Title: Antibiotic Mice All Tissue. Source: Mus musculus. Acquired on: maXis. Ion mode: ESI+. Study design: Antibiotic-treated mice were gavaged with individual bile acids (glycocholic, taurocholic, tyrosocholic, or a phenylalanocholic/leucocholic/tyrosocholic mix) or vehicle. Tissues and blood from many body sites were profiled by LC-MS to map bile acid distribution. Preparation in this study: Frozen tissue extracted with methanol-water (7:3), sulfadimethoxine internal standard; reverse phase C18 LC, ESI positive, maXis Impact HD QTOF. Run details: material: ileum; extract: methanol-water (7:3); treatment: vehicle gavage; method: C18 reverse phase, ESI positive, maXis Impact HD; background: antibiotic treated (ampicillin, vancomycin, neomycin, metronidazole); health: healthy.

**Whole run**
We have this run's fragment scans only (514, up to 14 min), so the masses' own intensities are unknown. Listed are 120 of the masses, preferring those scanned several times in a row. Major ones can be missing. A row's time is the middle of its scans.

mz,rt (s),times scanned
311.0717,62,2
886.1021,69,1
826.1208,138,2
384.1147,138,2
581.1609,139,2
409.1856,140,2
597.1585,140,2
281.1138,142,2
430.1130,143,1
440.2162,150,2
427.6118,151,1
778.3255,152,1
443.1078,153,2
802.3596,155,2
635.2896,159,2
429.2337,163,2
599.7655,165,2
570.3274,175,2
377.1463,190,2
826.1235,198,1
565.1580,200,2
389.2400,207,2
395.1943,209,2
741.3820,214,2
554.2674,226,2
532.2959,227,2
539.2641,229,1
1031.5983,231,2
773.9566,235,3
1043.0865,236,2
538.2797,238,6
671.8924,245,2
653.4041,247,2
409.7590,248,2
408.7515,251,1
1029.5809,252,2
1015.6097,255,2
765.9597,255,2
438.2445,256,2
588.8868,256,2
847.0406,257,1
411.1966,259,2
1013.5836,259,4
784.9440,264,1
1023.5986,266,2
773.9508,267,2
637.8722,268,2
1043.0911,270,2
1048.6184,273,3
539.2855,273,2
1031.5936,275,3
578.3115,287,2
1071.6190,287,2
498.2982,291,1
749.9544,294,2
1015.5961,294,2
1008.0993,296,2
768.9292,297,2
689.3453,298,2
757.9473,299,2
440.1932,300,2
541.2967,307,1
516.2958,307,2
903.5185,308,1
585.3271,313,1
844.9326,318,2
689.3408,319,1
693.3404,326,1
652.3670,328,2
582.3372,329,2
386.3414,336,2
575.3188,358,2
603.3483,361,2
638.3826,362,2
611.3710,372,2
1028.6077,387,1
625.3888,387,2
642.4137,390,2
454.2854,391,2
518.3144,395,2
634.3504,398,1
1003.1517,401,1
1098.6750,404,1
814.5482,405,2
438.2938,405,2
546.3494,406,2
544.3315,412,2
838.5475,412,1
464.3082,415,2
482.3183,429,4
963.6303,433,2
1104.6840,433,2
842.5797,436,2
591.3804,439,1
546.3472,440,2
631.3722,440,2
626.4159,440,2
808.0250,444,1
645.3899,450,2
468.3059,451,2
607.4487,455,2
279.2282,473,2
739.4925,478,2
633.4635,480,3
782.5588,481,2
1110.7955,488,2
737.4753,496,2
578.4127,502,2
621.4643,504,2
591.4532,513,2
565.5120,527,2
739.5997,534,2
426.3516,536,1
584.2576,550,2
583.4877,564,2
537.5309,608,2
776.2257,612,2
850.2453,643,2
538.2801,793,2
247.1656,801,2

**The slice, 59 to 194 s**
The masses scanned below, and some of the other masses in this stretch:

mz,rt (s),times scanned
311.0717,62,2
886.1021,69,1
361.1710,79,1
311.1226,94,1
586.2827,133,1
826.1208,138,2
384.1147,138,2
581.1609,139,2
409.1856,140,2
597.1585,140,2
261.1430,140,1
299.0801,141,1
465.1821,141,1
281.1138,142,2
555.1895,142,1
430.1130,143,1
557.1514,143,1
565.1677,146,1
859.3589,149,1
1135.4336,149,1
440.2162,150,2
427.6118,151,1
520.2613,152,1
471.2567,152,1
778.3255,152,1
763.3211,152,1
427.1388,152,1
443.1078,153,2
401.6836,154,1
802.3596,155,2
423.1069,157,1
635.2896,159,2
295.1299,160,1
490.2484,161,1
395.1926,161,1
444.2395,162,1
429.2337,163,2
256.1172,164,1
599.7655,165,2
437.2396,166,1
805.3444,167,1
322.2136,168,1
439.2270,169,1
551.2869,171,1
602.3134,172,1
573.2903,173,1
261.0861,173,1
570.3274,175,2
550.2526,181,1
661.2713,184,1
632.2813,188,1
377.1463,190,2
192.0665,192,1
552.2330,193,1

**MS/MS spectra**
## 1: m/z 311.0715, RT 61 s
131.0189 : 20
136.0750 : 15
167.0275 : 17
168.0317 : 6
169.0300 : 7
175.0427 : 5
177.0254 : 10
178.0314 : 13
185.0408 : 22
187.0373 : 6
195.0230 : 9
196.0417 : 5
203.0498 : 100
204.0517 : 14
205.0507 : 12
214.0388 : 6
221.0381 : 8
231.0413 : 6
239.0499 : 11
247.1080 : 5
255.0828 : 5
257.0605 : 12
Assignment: Ion formula probably C12H16NaO8+. This scan alone may not settle the call. Much of the strong signal is not assigned to this ion.

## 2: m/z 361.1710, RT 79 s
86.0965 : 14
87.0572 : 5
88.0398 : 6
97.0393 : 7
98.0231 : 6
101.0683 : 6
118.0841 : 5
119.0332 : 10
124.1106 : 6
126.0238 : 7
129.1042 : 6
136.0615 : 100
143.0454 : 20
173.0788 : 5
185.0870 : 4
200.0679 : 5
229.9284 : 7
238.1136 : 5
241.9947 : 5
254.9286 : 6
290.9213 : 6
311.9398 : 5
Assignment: Low-mass fragments fit 98.0231 C4H4NO2+, 97.0393 C4H5N2O+, 88.0398 C3H6NO2+, 86.0965 C5H12N+. No confident formula. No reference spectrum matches.

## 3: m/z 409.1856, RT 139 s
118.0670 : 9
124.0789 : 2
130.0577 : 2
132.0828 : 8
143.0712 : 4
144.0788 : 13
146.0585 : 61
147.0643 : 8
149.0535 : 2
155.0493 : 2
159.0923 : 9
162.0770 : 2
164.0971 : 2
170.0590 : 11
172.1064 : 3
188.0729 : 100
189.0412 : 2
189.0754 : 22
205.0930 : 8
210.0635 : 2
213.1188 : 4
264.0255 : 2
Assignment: The ion is C22H25N4O4+.

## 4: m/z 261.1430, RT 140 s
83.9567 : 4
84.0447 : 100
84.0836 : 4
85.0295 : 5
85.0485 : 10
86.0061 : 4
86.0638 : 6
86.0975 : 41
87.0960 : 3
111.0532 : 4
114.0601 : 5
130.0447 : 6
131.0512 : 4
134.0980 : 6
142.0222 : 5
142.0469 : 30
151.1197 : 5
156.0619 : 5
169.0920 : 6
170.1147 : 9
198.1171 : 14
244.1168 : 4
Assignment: [M+H]+ of C11H20N2O5; probably CC(C)CC(NC(CCC(N)=O)C(=O)O)C(=O)O or a near isomer. Likely class: Carboxylic acids and derivatives. This scan alone may not settle the call.
Annotated peaks: m/z 244.1168 C11H18NO5+ loss of NH3; m/z 86.0975 C5H12N+; m/z 85.0295 C4H5O2+; m/z 84.0447 C4H6NO+

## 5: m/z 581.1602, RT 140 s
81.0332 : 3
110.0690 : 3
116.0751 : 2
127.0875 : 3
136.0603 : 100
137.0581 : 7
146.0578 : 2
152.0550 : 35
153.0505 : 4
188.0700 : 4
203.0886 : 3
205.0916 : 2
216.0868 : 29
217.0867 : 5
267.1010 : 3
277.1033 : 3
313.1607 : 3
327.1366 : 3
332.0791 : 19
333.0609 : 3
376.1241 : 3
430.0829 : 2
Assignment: Tentatively Nc1nc2c(ncn2C2CC(OP(=O)(O)OCC3OC(n4cnc5c(N)ncnc54)CC3O)C(CO)O2)c(=O)[nH]1 or a related isomer (C20H25N10O9P, [M+H]+). Likely class: Purine nucleotides.
Annotated peaks: m/z 152.0550 C4H10NO5+
Candidates for C20H25N10O9P [M+H]+, with the chance of each: Nc1nc2c(ncn2C2CC(OP(=O)(O)OCC3OC(n4cnc5c(N)ncnc54)CC3O)C(CO)O2)c(=O)[nH]1 (0.23); Nc1nc2c(ncn2C2CC(O)C(COP(=O)(O)OC3CC(n4cnc5c(N)ncnc54)OC3CO)O2)c(=O)[nH]1 (0.21); Nc1nc2c(ncn2C2CC(O)C(COP(=O)(O)OCC3OC(n4cnc5c(N)ncnc54)CC3O)O2)c(=O)[nH]1 (0.06); something else (0.50)

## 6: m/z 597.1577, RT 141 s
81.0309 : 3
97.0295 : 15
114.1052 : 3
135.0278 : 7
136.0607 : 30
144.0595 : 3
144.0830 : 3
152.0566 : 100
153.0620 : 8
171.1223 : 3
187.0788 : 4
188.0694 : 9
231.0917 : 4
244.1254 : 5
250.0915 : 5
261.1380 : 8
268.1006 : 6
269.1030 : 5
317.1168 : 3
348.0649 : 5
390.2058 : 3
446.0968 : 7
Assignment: C20H26N10O10P+; most likely C20H25N10O10P as [M+H]+. No structure assigned.
Annotated peaks: m/z 152.0566 C5H6N5O+; m/z 135.0278 C4H7O5+
Candidates for C20H25N10O10P [M+H]+, with the chance of each: Nc1ncc2ncn(C3OC(COP(=O)(O)C4C(O)C(CO)OC4n4cnc5c(=O)[nH]c(N)nc54)C(O)C3O)c2n1 (0.10); Nc1nc2c(ncn2C2OC(CO)C(O)C2P(=O)(O)OCC2OC(n3cnc4c(N)ncnc43)C(O)C2O)c(=O)[nH]1 (0.06); Nc1nc2c(ncn2C2CC(O)C(COP(=O)(O)OC3CC(n4cnc5c(=O)[nH]c(N)nc54)OC3CO)O2)c(=O)[nH]1 (0.06); Nc1nc2c(ncn2C2OC(CO)C(O)C2OP(=O)(O)OCC2OC(n3cnc4c(N)ncnc43)CC2O)c(=O)[nH]1 (0.06); Nc1nc2c(ncn2C2CC(O)C(COP(=O)(O)OCC3OC(n4cnc5c(=O)[nH]c(N)nc54)CC3O)O2)c(=O)[nH]1 (0.05); something else (0.67)

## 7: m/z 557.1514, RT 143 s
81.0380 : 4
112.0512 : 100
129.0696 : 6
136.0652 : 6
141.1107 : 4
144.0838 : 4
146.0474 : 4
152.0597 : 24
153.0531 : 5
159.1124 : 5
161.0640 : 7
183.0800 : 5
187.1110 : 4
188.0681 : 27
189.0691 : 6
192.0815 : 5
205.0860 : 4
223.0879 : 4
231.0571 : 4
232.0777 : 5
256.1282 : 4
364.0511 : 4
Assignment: Ion formula probably C19H26N8O10P+.
Annotated peaks: m/z 192.0815 C14H10N+; m/z 159.1124 C7H15N2O2+; m/z 129.0696 C10H9+
Candidates for C19H25N8O10P [M+H]+, with the chance of each: N=c1ccn(C2CC(OP(=O)(O)OCC3OC(n4cnc5c(O)nc(=N)[nH]c54)CC3O)C(CO)O2)c(O)n1 (0.20); Nc1ccn(C2CC(O)C(COP(=O)(O)OC3CC(n4cnc5c(=O)[nH]c(N)nc54)OC3CO)O2)c(=O)n1 (0.10); something else (0.70)

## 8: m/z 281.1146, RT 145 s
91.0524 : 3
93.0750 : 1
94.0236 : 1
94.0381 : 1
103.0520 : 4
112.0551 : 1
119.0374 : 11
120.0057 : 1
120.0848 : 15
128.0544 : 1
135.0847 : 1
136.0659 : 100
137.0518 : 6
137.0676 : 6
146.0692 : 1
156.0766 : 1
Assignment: Ion formula probably C13H17N2O5+. This scan alone may not settle the call. Much of the strong signal is not assigned to this ion.

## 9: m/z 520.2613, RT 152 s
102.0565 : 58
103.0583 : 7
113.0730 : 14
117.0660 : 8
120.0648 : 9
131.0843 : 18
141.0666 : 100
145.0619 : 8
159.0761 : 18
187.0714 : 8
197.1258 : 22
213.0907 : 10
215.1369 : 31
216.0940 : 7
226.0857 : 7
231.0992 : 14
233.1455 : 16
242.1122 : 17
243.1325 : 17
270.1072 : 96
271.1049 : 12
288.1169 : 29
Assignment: C21H38N5O10+; most likely C21H37N5O10 as [M+H]+. No structure assigned.
Annotated peaks: m/z 288.1169 C11H18N3O6+; m/z 270.1072 C11H16N3O5+; m/z 243.1325 C11H19N2O4+; m/z 242.1122 C10H16N3O4+; m/z 231.0992 C12H13N3O2+•; m/z 226.0857 C14H12NO2+; m/z 213.0907 C14H13O2+; m/z 197.1258 C8H15N5O+•; m/z 187.0714 C7H11N2O4+; m/z 159.0761 C6H11N2O3+; m/z 141.0666 C6H9N2O2+; m/z 131.0843 C10H11+; m/z 120.0648 C4H10NO3+; m/z 117.0660 C4H9N2O2+

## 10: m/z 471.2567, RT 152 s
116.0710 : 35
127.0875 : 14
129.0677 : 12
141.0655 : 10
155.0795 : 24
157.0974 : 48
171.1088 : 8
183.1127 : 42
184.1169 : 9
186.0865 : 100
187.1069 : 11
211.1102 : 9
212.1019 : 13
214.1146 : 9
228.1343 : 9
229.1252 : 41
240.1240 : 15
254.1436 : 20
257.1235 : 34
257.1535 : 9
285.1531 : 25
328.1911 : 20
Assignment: Low-mass fragments fit 127.0875 C6H11N2O+, 116.0710 C5H10NO2+. No confident formula. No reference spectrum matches.

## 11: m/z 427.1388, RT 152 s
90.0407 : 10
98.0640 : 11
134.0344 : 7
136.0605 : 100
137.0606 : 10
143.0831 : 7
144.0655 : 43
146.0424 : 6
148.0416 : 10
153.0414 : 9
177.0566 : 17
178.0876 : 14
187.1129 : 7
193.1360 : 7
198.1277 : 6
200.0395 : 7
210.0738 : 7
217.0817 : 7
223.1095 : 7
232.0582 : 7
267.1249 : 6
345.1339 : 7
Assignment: C16H23N6O6S+; most likely C16H22N6O6S as [M+H]+. No structure assigned. Likely class: 5'-deoxyribonucleosides. This scan alone may not settle the call.
Annotated peaks: m/z 345.1339 C12H21N6O4S+ loss of C4H2O2; m/z 177.0566 C7H13O3S+; m/z 148.0416 C5H10NO2S+; m/z 144.0655 C6H10NO3+; m/z 134.0344 C6H4N3O+
Candidates for C16H22N6O6S [M+H]+, with the chance of each: CC(=O)NC(CCSCC1OC(n2cnc3c(N)ncnc32)C(O)C1O)C(=O)O (in silico) (0.19); something else (0.81)

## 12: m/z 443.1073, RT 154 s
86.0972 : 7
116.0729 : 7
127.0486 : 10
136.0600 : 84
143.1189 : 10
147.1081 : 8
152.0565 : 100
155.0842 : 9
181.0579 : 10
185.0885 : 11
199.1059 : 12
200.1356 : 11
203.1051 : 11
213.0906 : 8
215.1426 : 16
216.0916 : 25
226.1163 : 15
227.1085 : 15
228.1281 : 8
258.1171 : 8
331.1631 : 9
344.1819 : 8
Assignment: Low-mass fragments fit 86.0972 C5H12N+. No confident formula. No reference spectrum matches.

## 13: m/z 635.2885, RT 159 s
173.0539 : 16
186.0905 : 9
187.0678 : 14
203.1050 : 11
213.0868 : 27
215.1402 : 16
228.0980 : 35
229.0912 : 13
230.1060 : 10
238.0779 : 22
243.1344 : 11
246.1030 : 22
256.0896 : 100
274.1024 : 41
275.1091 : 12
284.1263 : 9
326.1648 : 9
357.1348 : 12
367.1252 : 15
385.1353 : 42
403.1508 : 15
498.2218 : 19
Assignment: C25H43N6O13+; most likely C25H42N6O13 as [M+H]+. No structure assigned. Likely class: Polypeptides.
Annotated peaks: m/z 357.1348 C9H21N6O9+; m/z 284.1263 C17H18NO3+; m/z 274.1024 C10H16N3O6+; m/z 238.0779 C5H12N5O6+; m/z 228.0980 C9H14N3O4+; m/z 215.1402 C10H19N2O3+; m/z 186.0905 C12H12NO+

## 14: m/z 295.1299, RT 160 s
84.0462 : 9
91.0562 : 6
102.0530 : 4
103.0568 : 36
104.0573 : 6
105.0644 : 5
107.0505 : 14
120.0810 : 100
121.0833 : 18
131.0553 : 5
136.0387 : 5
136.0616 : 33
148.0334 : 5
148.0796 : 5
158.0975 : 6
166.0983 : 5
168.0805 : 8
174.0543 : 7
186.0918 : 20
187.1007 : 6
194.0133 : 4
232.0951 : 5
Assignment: C14H19N2O5+; most likely C14H18N2O5 as [M+H]+. No structure assigned. Likely class: Carboxylic acids and derivatives.
Annotated peaks: m/z 232.0951 C13H14NO3+ loss of CH5NO2; m/z 186.0918 C12H12NO+; m/z 174.0543 C10H8NO2+; m/z 168.0805 C12H10N+; m/z 136.0616 C7H8N2O+•; m/z 136.0387 C7H6NO2+; m/z 120.0810 C8H10N+; m/z 105.0644 C3H9N2O2+
Candidates for C14H18N2O5 [M+H]+, with the chance of each: Glutamylphenylalanine, NC(CCC(=O)NC(Cc1ccccc1)C(=O)O)C(=O)O (0.28); something else (0.72)

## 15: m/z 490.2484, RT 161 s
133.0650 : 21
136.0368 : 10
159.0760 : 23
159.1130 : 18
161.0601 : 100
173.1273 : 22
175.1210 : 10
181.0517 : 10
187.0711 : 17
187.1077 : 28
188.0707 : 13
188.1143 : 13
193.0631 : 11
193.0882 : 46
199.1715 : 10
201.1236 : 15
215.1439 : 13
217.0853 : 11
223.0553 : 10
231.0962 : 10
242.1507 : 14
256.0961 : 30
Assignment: Ion formula probably C20H36N5O9+. This scan alone may not settle the call.
Annotated peaks: m/z 256.0961 C15H14NO3+; m/z 231.0962 C9H15N2O5+; m/z 217.0853 C13H13O3+; m/z 215.1439 C15H19O+; m/z 201.1236 C9H17N2O3+; m/z 193.0882 C14H11N+•; m/z 188.1143 C6H14N5O2+; m/z 188.0707 C11H10NO2+; m/z 187.1077 C8H15N2O3+; m/z 187.0711 C7H11N2O4+; m/z 173.1273 C8H17N2O2+; m/z 161.0601 C10H9O2+; m/z 159.1130 C7H15N2O2+; m/z 159.0760 C6H11N2O3+; m/z 133.0650 C9H9O+

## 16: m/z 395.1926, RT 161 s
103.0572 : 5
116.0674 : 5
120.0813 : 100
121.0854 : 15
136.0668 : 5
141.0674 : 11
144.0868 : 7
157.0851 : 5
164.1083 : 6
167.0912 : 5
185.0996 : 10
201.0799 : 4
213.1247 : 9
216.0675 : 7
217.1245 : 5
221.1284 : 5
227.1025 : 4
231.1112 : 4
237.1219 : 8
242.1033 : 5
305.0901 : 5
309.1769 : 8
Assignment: C18H27N4O6+; most likely C18H26N4O6 as [M+H]+. No structure assigned. This scan alone may not settle the call.
Annotated peaks: m/z 242.1033 C11H16NO5+; m/z 237.1219 C12H17N2O3+; m/z 231.1112 C13H15N2O2+; m/z 227.1025 C10H15N2O4+; m/z 221.1284 C12H17N2O2+; m/z 157.0851 C8H13O3+; m/z 120.0813 C8H10N+
Candidates for C18H26N4O6 [M+H]+, with the chance of each: CC(NC(=O)C(Cc1ccccc1)NC(=O)C(NC(=O)CN)C(C)O)C(=O)O (in silico) (0.18); something else (0.82)

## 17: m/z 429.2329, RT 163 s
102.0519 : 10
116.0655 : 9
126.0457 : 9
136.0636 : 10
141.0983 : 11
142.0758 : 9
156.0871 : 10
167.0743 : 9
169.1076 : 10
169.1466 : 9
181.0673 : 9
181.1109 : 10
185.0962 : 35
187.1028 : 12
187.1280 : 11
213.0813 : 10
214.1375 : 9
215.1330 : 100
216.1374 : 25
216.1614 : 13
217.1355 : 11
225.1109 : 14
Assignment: The ion is C19H33N4O7+. This scan alone may not settle the call.

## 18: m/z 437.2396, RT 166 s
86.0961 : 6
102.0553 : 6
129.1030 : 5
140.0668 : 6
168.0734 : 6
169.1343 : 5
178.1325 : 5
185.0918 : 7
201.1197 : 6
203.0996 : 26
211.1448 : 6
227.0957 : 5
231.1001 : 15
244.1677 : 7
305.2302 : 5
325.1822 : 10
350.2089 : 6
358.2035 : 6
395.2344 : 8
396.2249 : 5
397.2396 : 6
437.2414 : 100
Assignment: The ion is C21H33N4O6+. This scan alone may not settle the call.

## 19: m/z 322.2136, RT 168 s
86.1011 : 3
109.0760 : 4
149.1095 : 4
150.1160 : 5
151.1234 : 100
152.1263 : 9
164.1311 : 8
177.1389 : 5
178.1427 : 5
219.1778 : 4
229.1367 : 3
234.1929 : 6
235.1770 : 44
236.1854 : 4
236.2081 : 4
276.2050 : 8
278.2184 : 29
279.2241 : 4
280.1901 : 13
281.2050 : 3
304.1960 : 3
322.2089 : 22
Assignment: Ion formula probably C17H28N3O3+. This scan alone may not settle the call.
Annotated peaks: m/z 322.2089 C17H28N3O3+ (precursor); m/z 280.1901 C16H26NO3+ loss of CH2N2; m/z 276.2050 C16H26N3O+ loss of CH2O2; m/z 178.1427 C8H20NO3+; m/z 177.1389 C11H17N2+; m/z 151.1234 C9H15N2+; m/z 109.0760 C6H9N2+

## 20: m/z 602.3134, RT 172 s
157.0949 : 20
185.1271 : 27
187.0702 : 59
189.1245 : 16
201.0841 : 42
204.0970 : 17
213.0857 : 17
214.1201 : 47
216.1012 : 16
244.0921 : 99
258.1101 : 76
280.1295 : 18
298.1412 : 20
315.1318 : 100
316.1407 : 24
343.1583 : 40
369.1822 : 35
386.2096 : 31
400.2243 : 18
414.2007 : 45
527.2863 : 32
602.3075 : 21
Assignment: C25H44N7O10+; most likely C25H43N7O10 as [M+H]+. No structure assigned. Likely class: Polypeptides.
Annotated peaks: m/z 602.3075 C25H44N7O10+ (precursor); m/z 400.2243 C22H30N3O4+; m/z 386.2096 C14H32N3O9+; m/z 216.1012 C13H14NO2+; m/z 213.0857 C9H13N2O4+; m/z 204.0970 C7H14N3O4+; m/z 201.0841 C6H11N5O3+•; m/z 189.1245 C11H15N3+•; m/z 187.0702 C7H11N2O4+; m/z 185.1271 C9H17N2O2+

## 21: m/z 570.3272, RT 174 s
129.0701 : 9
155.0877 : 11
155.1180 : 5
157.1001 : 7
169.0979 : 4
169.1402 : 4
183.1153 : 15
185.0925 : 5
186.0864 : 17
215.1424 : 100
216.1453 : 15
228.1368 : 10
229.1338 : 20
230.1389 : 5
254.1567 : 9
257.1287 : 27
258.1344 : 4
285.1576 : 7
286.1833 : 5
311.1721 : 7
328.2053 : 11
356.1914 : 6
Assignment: Ion formula probably C25H44N7O8+.
Annotated peaks: m/z 356.1914 C15H26N5O5+; m/z 286.1833 C7H24N7O5+; m/z 257.1287 C15H17N2O2+; m/z 229.1338 C14H17N2O+; m/z 228.1368 C15H18NO+; m/z 215.1424 C15H19O+; m/z 186.0864 C7H12N3O3+; m/z 185.0925 C8H13N2O3+; m/z 183.1153 C14H15+; m/z 169.0979 C8H13N2O2+; m/z 157.1001 C12H13+; m/z 155.1180 C8H15N2O+; m/z 129.0701 C10H9+

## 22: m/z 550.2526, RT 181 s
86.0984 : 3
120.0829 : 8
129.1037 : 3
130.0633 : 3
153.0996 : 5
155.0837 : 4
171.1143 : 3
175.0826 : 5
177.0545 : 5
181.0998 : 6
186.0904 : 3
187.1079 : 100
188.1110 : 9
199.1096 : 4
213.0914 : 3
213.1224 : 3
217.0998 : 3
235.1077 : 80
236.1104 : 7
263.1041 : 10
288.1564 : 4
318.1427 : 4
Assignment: C25H36N5O9+; most likely C25H35N5O9 as [M+H]+. No structure assigned. Likely class: Polypeptides.
Annotated peaks: m/z 235.1077 C12H15N2O3+; m/z 187.1079 C8H15N2O3+; m/z 181.0998 C14H13+; m/z 177.0545 C10H9O3+; m/z 175.0826 C5H11N4O3+
Candidates for C25H35N5O9 [M+H]+, with the chance of each: CC(NC(=O)C1CCCN1C(=O)C(NC(=O)C(Cc1ccccc1)NC(=O)C(N)CC(=O)O)C(C)O)C(=O)O (in silico) (0.21); something else (0.79)

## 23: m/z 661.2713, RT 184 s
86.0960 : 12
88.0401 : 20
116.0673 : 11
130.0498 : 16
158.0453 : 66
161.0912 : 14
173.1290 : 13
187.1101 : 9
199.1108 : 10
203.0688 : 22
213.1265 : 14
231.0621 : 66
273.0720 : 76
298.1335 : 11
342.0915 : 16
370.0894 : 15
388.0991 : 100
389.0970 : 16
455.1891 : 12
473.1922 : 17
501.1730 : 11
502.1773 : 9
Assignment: Low-mass fragments fit 161.0912 C6H13N2O3+, 130.0498 C5H8NO3+, 88.0401 C3H6NO2+, 86.0960 C5H12N+. No confident formula. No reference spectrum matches.

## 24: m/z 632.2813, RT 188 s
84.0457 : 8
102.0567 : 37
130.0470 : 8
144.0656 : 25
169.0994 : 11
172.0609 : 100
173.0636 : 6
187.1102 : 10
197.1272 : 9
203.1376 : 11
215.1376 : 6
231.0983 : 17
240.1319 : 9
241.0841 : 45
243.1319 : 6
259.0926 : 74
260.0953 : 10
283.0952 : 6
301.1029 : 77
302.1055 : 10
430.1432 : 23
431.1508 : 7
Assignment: Ion formula probably C26H42N5O13+.
Annotated peaks: m/z 259.0926 C10H15N2O6+; m/z 231.0983 C9H15N2O5+; m/z 215.1376 C10H19N2O3+; m/z 203.1376 C9H19N2O3+; m/z 197.1272 C10H17N2O2+; m/z 144.0656 C6H10NO3+
Candidates for C26H41N5O13 [M+H]+, with the chance of each: CC(=O)NC(CCC(=O)O)C(=O)NC(CCC(=O)O)C(=O)NC(CCC(=O)O)C(=O)NC(CC(C)C)C(=O)NC(C)C(=O)O (in silico) (0.08); CCC(C)C(NC(=O)C(CCC(=O)O)NC(=O)C(CCC(=O)O)NC(=O)C(CCC(=O)O)NC(C)=O)C(=O)NC(C)C(=O)O (in silico) (0.03); something else (0.89)

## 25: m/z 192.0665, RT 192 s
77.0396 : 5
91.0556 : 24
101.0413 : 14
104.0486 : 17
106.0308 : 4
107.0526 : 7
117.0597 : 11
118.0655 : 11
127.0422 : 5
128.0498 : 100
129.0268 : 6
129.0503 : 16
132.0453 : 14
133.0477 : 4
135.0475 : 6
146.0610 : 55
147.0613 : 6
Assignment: Mass differences fit CH2O2 to 146.0610, C2H4O2 to 132.0453, CH2O2 + H2O to 128.0498, C2H2O3 to 118.0655. Low-mass fragments fit 128.0498 C9H6N+, 118.0655 C8H8N+. No confident formula. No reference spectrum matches.

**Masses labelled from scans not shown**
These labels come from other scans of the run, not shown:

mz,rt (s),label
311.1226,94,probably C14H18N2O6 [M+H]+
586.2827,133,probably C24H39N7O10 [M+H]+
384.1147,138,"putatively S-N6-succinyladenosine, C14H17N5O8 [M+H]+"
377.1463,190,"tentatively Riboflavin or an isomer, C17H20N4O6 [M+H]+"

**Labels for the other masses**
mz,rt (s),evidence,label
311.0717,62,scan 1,tentatively C12H16NaO8+ (the spectrum may be mixed)
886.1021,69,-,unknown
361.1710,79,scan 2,unknown
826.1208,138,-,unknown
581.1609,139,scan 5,"tentatively Nc1nc2c(ncn2C2CC(OP(=O)(O)OCC3OC(n4cnc5c(N)ncnc54)CC3O)C(CO)O2)c(=O)[nH]1 or an isomer, C20H25N10O9P [M+H]+"
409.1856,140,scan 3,probably C22H25N4O4+
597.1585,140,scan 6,probably C20H25N10O10P [M+H]+
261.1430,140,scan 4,"likely CC(C)CC(NC(CCC(N)=O)C(=O)O)C(=O)O or an isomer, C11H20N2O5 [M+H]+"
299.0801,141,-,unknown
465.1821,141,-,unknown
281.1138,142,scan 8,tentatively C13H17N2O5+ (the spectrum may be mixed)
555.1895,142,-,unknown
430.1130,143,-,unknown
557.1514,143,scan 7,tentatively C19H26N8O10P+
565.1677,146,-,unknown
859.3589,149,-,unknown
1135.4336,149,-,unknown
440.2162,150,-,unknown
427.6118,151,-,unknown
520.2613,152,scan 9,probably C21H37N5O10 [M+H]+
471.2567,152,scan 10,unknown
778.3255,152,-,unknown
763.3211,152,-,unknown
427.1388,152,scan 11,probably C16H22N6O6S [M+H]+
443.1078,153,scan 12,unknown
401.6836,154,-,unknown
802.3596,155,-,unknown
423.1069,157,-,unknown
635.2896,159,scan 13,probably C25H42N6O13 [M+H]+
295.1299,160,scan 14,probably C14H18N2O5 [M+H]+
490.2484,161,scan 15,tentatively C20H36N5O9+
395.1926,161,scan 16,probably C18H26N4O6 [M+H]+
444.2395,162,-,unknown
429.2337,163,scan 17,probably C19H33N4O7+
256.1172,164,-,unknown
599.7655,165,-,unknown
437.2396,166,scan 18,probably C21H33N4O6+
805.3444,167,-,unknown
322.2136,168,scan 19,tentatively C17H28N3O3+
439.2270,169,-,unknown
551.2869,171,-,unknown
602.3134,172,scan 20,probably C25H43N7O10 [M+H]+
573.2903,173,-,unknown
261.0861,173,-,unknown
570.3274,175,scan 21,tentatively C25H44N7O8+
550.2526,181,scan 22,probably C25H35N5O9 [M+H]+
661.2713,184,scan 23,unknown
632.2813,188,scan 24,tentatively C26H42N5O13+
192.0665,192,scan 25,unknown
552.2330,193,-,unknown